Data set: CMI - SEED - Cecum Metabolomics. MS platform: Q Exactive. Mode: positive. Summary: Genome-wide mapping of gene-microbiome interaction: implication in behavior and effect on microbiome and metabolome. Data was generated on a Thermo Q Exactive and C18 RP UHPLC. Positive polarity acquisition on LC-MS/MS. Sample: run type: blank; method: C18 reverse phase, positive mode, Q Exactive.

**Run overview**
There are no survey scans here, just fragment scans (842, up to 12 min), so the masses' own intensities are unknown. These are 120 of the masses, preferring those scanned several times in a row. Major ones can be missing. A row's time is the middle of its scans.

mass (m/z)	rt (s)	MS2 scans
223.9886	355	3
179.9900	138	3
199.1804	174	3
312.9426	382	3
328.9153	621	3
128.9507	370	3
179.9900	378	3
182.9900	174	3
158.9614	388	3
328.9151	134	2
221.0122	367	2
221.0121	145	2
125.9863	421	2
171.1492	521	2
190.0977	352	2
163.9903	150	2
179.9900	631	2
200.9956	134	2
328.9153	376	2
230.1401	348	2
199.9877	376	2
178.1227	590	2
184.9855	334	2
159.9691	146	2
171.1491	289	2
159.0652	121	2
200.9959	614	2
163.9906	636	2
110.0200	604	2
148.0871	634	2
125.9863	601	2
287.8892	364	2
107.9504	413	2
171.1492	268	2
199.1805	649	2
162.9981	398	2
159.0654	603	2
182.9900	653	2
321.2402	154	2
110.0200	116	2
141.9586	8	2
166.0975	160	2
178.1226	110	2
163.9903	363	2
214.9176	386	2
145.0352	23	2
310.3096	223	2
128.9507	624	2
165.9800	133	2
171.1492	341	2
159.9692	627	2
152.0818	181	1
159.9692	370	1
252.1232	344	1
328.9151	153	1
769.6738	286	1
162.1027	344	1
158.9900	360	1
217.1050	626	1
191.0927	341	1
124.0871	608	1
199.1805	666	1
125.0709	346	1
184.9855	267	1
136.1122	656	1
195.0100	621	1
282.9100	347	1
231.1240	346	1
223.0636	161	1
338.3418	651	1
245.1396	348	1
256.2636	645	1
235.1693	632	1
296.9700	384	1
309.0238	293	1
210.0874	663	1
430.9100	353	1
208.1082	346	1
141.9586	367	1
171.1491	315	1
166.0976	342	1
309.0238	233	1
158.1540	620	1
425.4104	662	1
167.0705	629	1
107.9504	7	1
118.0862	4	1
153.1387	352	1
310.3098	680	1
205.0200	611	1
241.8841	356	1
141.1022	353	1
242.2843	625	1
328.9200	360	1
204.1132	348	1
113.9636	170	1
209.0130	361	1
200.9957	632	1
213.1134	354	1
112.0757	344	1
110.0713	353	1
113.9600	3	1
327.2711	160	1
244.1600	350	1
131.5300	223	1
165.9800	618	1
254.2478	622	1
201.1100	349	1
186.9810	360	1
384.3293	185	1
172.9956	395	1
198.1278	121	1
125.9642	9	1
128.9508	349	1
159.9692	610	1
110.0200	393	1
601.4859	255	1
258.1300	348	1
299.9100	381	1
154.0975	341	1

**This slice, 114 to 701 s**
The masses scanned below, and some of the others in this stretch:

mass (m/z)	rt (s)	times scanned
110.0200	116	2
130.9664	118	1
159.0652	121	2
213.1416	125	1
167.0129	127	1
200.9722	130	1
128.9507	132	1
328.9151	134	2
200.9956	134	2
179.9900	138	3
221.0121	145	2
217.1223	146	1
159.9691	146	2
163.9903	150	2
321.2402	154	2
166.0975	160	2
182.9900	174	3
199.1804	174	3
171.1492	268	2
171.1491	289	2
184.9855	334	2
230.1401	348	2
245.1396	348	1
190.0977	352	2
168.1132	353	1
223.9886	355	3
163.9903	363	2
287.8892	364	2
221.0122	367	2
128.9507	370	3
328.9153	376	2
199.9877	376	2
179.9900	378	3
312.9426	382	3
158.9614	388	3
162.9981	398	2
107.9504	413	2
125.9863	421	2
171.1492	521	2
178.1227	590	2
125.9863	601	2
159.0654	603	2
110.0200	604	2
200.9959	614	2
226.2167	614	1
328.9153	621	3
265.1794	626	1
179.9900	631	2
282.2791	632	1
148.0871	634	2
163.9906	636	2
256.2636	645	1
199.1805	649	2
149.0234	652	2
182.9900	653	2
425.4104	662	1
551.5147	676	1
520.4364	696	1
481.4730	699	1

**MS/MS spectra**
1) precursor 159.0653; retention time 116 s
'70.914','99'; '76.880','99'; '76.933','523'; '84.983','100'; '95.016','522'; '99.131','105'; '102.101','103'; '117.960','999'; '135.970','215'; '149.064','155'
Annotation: Reads as inorganic or metal-containing ion. A better scan would help confirm this. Estimated probability 0.78.

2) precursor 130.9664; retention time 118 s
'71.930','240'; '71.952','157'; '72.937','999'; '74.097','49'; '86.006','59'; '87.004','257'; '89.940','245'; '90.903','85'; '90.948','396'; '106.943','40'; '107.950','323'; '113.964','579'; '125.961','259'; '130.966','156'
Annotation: Reads as inorganic or metal-containing ion. Estimated probability 0.80.

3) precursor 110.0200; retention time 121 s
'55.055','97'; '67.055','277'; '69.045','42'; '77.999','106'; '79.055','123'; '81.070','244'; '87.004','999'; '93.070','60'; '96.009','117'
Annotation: Unassigned.

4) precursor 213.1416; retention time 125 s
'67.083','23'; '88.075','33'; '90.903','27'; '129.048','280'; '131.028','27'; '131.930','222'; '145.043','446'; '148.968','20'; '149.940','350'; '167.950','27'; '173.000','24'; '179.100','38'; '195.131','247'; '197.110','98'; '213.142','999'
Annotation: Neutral losses: H2O to 195.131.

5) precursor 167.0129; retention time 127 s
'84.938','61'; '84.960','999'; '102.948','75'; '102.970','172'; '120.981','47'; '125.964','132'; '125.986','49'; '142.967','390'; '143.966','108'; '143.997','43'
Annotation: Reads as inorganic or metal-containing ion. Estimated probability 0.80.

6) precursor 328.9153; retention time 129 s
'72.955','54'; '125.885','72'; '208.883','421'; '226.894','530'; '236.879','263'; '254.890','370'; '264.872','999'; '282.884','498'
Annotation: Reads as inorganic or metal-containing ion. Estimated probability 0.80.

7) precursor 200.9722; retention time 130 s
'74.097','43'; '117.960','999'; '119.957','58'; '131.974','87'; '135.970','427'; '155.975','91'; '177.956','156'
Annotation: Reads as inorganic or metal-containing ion. Estimated probability 0.80.

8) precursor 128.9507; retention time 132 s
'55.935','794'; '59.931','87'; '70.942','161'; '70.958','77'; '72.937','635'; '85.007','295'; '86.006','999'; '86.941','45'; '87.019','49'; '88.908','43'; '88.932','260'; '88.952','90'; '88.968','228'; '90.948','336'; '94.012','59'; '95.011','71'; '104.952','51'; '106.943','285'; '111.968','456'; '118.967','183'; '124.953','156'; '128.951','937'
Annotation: Reads as inorganic or metal-containing ion. Estimated probability 0.80.

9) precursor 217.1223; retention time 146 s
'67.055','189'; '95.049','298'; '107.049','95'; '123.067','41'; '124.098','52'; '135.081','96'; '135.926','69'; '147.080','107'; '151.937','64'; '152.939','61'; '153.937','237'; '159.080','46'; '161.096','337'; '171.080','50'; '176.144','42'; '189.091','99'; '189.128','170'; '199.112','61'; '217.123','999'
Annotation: Composition C14H17O2+; not identified further. Estimated probability 0.99.
Peak formulas, by exact mass: 67.055: C5H7+; 95.049: C6H7O+; 107.049: C7H7O+; 135.081: C9H11O+ (C5H6O lost); 147.080: C10H11O+ (C4H6O lost); 159.080: C11H11O+ (C3H6O lost); 161.096: C11H13O+ (C3H4O lost); 171.080: C12H11O+ (C2H6O lost); 189.091: C12H13O2+ (C2H4 lost); 189.128: C13H17O+ (CO lost); 199.112: C14H15O+ (H2O lost); 217.123: C14H17O2+ precursor

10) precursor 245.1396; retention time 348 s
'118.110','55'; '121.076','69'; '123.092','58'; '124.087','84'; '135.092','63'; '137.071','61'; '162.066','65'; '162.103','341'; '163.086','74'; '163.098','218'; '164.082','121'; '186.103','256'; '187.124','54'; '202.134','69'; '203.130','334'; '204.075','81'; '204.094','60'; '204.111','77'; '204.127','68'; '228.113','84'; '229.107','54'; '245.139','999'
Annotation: Best formula C13H16N4O as [M+H]+; not identified further.
Peak formulas, by exact mass: 121.076: C7H9N2+; 123.092: C7H11N2+; 124.087: C6H10N3+; 135.092: C8H11N2+; 137.071: C7H9N2O+; 162.066: C8H8N3O+ (C5H9N lost); 162.103: C9H12N3+ (C4H5NO lost); 163.086: C9H11N2O+ (C4H6N2 lost); 163.098: C8H11N4+ (C5H6O lost); 164.082: C8H10N3O+ (C5H7N lost); 186.103: C11H12N3+ (C2H5NO lost); 187.124: C12H15N2+ (CH2N2O lost); 202.134: C12H16N3+ (HNCO lost); 203.130: C11H15N4+ (C2H2O lost); 228.113: C13H14N3O+ (NH3 lost); 245.139: C13H17N4O+ precursor

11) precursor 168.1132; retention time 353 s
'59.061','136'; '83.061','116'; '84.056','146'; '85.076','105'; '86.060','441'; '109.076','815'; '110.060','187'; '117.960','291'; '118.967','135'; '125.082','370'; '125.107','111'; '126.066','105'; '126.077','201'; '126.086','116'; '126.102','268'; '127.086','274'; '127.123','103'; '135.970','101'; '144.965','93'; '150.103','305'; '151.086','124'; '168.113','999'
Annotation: Composition C8H14N3O+; not identified further. Estimated probability 0.99.
Peak formulas, by exact mass: 59.061: C2H7N2+; 83.061: C4H7N2+ (C4H7NO lost); 84.056: C3H6N3+ (C5H8O lost); 85.076: C4H9N2+ (C4H5NO lost); 86.060: C4H8NO+ (C4H6N2 lost); 109.076: C6H9N2+ (C2H5NO lost); 110.060: C6H8NO+ (C2H6N2 lost); 125.107: C7H13N2+ (HNCO lost); 126.066: C5H8N3O+ (C3H6 lost); 126.102: C6H12N3+ (C2H2O lost); 127.086: C6H11N2O+ (C2H3N lost); 150.103: C8H12N3+ (H2O lost); 151.086: C8H11N2O+ (NH3 lost); 168.113: C8H14N3O+ precursor

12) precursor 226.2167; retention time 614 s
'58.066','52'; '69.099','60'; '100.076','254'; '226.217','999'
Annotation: Composition C14H28NO+; not identified further. Estimated probability 0.95.
Peak formulas, by exact mass: 58.066: C3H8N+; 100.076: C5H10NO+; 226.217: C14H28NO+ precursor

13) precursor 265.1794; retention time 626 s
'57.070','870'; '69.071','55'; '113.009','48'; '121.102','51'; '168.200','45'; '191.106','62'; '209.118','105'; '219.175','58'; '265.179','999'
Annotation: Composition C16H25O3+; not identified further. Estimated probability 1.00.
Peak formulas, by exact mass: 57.070: C4H9+; 69.071: C5H9+; 121.102: C9H13+; 191.106: C12H15O2+ (C4H10O lost); 209.118: C12H17O3+ (C4H8 lost); 219.175: C15H23O+ (CH2O2 lost); 265.179: C16H25O3+ precursor

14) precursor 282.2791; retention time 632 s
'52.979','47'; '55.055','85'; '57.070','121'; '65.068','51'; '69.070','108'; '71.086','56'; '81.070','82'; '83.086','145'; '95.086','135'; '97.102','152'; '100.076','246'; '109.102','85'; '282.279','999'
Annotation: Composition C18H36NO+; not identified further. Estimated probability 0.99.
Peak formulas, by exact mass: 55.055: C4H7+; 57.070: C4H9+; 69.070: C5H9+; 71.086: C5H11+; 81.070: C6H9+; 83.086: C6H11+; 95.086: C7H11+; 97.102: C7H13+; 100.076: C5H10NO+; 109.102: C8H13+; 282.279: C18H36NO+ precursor

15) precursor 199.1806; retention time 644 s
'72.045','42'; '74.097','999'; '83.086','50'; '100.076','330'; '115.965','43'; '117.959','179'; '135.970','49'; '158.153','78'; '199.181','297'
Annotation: Likely formula C11H22N2O ([M+H]+, ion C11H23N2O+). Estimated probability 0.99. Class: Organic carbonic acids and derivatives.
Peak formulas, by exact mass: 72.045: C3H6NO+; 74.097: C4H12N+; 83.086: C6H11+; 100.076: C5H10NO+ (C6H13N lost); 158.153: C9H20NO+ (C2H3N lost); 199.181: C11H23N2O+ precursor
Possible structures for C11H22N2O [M+H]+ (probability): 3-cyclohexyl-1,1-diethylurea, CCN(CC)C(=O)NC1CCCCC1: 0.20; other: 0.80

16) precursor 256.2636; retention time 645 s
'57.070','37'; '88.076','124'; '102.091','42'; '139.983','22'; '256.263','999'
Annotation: Likely formula C16H33NO ([M+H]+, ion C16H34NO+). Estimated probability 0.92.
Peak formulas, by exact mass: 57.070: C4H9+; 88.076: C4H10NO+; 102.091: C5H12NO+; 256.263: C16H34NO+ precursor
Possible structures for C16H33NO [M+H]+ (probability): 4-Dodecylmorpholine, CCCCCCCCCCCCN1CCOCC1: 0.37; Palmitamide, CCCCCCCCCCCCCCCC(N)=O: 0.14; other: 0.49

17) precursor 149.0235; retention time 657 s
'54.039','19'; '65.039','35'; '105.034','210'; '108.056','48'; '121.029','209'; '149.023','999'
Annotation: Composition C8H5O3+; not identified further. Estimated probability 0.96.
Peak formulas, by exact mass: 65.039: C5H5+ (C3O3 lost); 105.034: C7H5O+ (CO2 lost); 121.029: C7H5O2+ (CO lost); 149.023: C8H5O3+ precursor

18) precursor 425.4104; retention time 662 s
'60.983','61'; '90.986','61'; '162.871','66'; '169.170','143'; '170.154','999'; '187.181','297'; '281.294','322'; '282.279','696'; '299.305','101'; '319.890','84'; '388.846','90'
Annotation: Likely formula C26H52N2O2 ([M+H]+, ion C26H53N2O2+). Estimated probability 0.98.
Peak formulas, by exact mass: 169.170: C10H21N2+; 170.154: C10H20NO+; 187.181: C10H23N2O+; 281.294: C18H37N2+; 282.279: C18H36NO+; 299.305: C18H39N2O+
Possible structures for C26H52N2O2 [M+H]+ (probability): CCCCCCCCCCCCCCCC(=O)NCCNC(=O)CCCCCCC (in silico): 0.20; other: 0.80

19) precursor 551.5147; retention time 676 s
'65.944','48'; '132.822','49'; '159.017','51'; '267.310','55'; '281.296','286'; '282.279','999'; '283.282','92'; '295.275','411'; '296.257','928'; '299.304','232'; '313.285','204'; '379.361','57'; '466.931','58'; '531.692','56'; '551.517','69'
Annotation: Tentative composition C34H67N2O3+. Estimated probability 0.84.
Peak formulas, by exact mass: 281.296: C18H37N2+; 282.279: C18H36NO+; 295.275: C18H35N2O+; 296.257: C18H34NO2+; 299.304: C18H39N2O+; 313.285: C18H37N2O2+; 551.517: C34H67N2O3+ precursor

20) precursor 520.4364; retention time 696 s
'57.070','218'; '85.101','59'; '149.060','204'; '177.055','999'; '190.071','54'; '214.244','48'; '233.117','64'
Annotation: Likely formula C32H54O4 ([M+NH4]+, ion C32H58NO4+). Estimated probability 0.99.
Peak formulas, by exact mass: 57.070: C4H9+; 85.101: C6H13+; 149.060: C9H9O2+; 177.055: C10H9O3+; 233.117: C14H17O3+

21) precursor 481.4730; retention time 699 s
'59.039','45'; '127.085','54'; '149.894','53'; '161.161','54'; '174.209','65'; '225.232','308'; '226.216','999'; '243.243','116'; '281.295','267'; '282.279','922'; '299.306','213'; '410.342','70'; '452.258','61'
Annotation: Likely formula C30H60N2O2 ([M+H]+, ion C30H61N2O2+). Estimated probability 0.94.
Peak formulas, by exact mass: 225.232: C14H29N2+; 226.216: C14H28NO+; 243.243: C14H31N2O+; 281.295: C18H37N2+; 282.279: C18H36NO+; 299.306: C18H39N2O+
Possible structures for C30H60N2O2 [M+H]+ (probability): CCCCCCCCCCCCCCCC(=O)NCCNC(=O)CCCCCCCCCCC (in silico): 0.18; other: 0.82

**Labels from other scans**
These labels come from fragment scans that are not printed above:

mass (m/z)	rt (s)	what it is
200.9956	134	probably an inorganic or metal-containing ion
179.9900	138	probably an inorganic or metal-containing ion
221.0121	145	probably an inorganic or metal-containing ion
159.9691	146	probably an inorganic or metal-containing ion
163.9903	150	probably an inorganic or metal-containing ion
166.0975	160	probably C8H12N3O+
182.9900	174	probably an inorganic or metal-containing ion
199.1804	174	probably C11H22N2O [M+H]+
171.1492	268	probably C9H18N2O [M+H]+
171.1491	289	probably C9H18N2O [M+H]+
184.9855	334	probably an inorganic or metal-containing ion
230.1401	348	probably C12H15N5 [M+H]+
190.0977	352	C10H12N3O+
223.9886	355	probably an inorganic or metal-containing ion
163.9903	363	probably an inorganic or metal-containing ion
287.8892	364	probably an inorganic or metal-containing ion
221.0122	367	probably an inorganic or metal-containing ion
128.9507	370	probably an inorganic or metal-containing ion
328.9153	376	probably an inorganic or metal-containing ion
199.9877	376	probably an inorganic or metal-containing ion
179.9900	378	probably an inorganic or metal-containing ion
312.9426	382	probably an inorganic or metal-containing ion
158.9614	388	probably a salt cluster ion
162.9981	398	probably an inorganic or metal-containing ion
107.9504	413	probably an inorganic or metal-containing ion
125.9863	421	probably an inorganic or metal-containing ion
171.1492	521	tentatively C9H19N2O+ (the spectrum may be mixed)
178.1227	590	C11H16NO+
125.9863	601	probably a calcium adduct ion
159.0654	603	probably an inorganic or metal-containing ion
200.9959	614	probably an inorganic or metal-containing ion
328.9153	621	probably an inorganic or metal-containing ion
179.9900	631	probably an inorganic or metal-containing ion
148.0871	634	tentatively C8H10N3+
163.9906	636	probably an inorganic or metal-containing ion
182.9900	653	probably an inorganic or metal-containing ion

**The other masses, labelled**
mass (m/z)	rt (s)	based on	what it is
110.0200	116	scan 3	no label
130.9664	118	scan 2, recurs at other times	probably an inorganic or metal-containing ion (perhaps background, or a peak's tail)
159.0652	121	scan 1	probably an inorganic or metal-containing ion
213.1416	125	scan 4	no label
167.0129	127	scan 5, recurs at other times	probably an inorganic or metal-containing ion (perhaps background, or a peak's tail)
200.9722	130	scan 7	probably an inorganic or metal-containing ion
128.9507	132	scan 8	probably an inorganic or metal-containing ion
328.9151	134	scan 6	probably an inorganic or metal-containing ion
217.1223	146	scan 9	C14H17O2+
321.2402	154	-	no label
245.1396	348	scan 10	probably C13H16N4O [M+H]+
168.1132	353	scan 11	C8H14N3O+
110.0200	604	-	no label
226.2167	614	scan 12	C14H28NO+
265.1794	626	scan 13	C16H25O3+
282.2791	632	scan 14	C18H36NO+
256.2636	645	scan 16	probably C16H33NO [M+H]+
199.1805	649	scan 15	probably C11H22N2O [M+H]+
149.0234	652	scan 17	C8H5O3+
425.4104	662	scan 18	probably C26H52N2O2 [M+H]+
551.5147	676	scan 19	tentatively C34H67N2O3+
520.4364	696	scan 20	probably C32H54O4 [M+NH4]+
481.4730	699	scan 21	probably C30H60N2O2 [M+H]+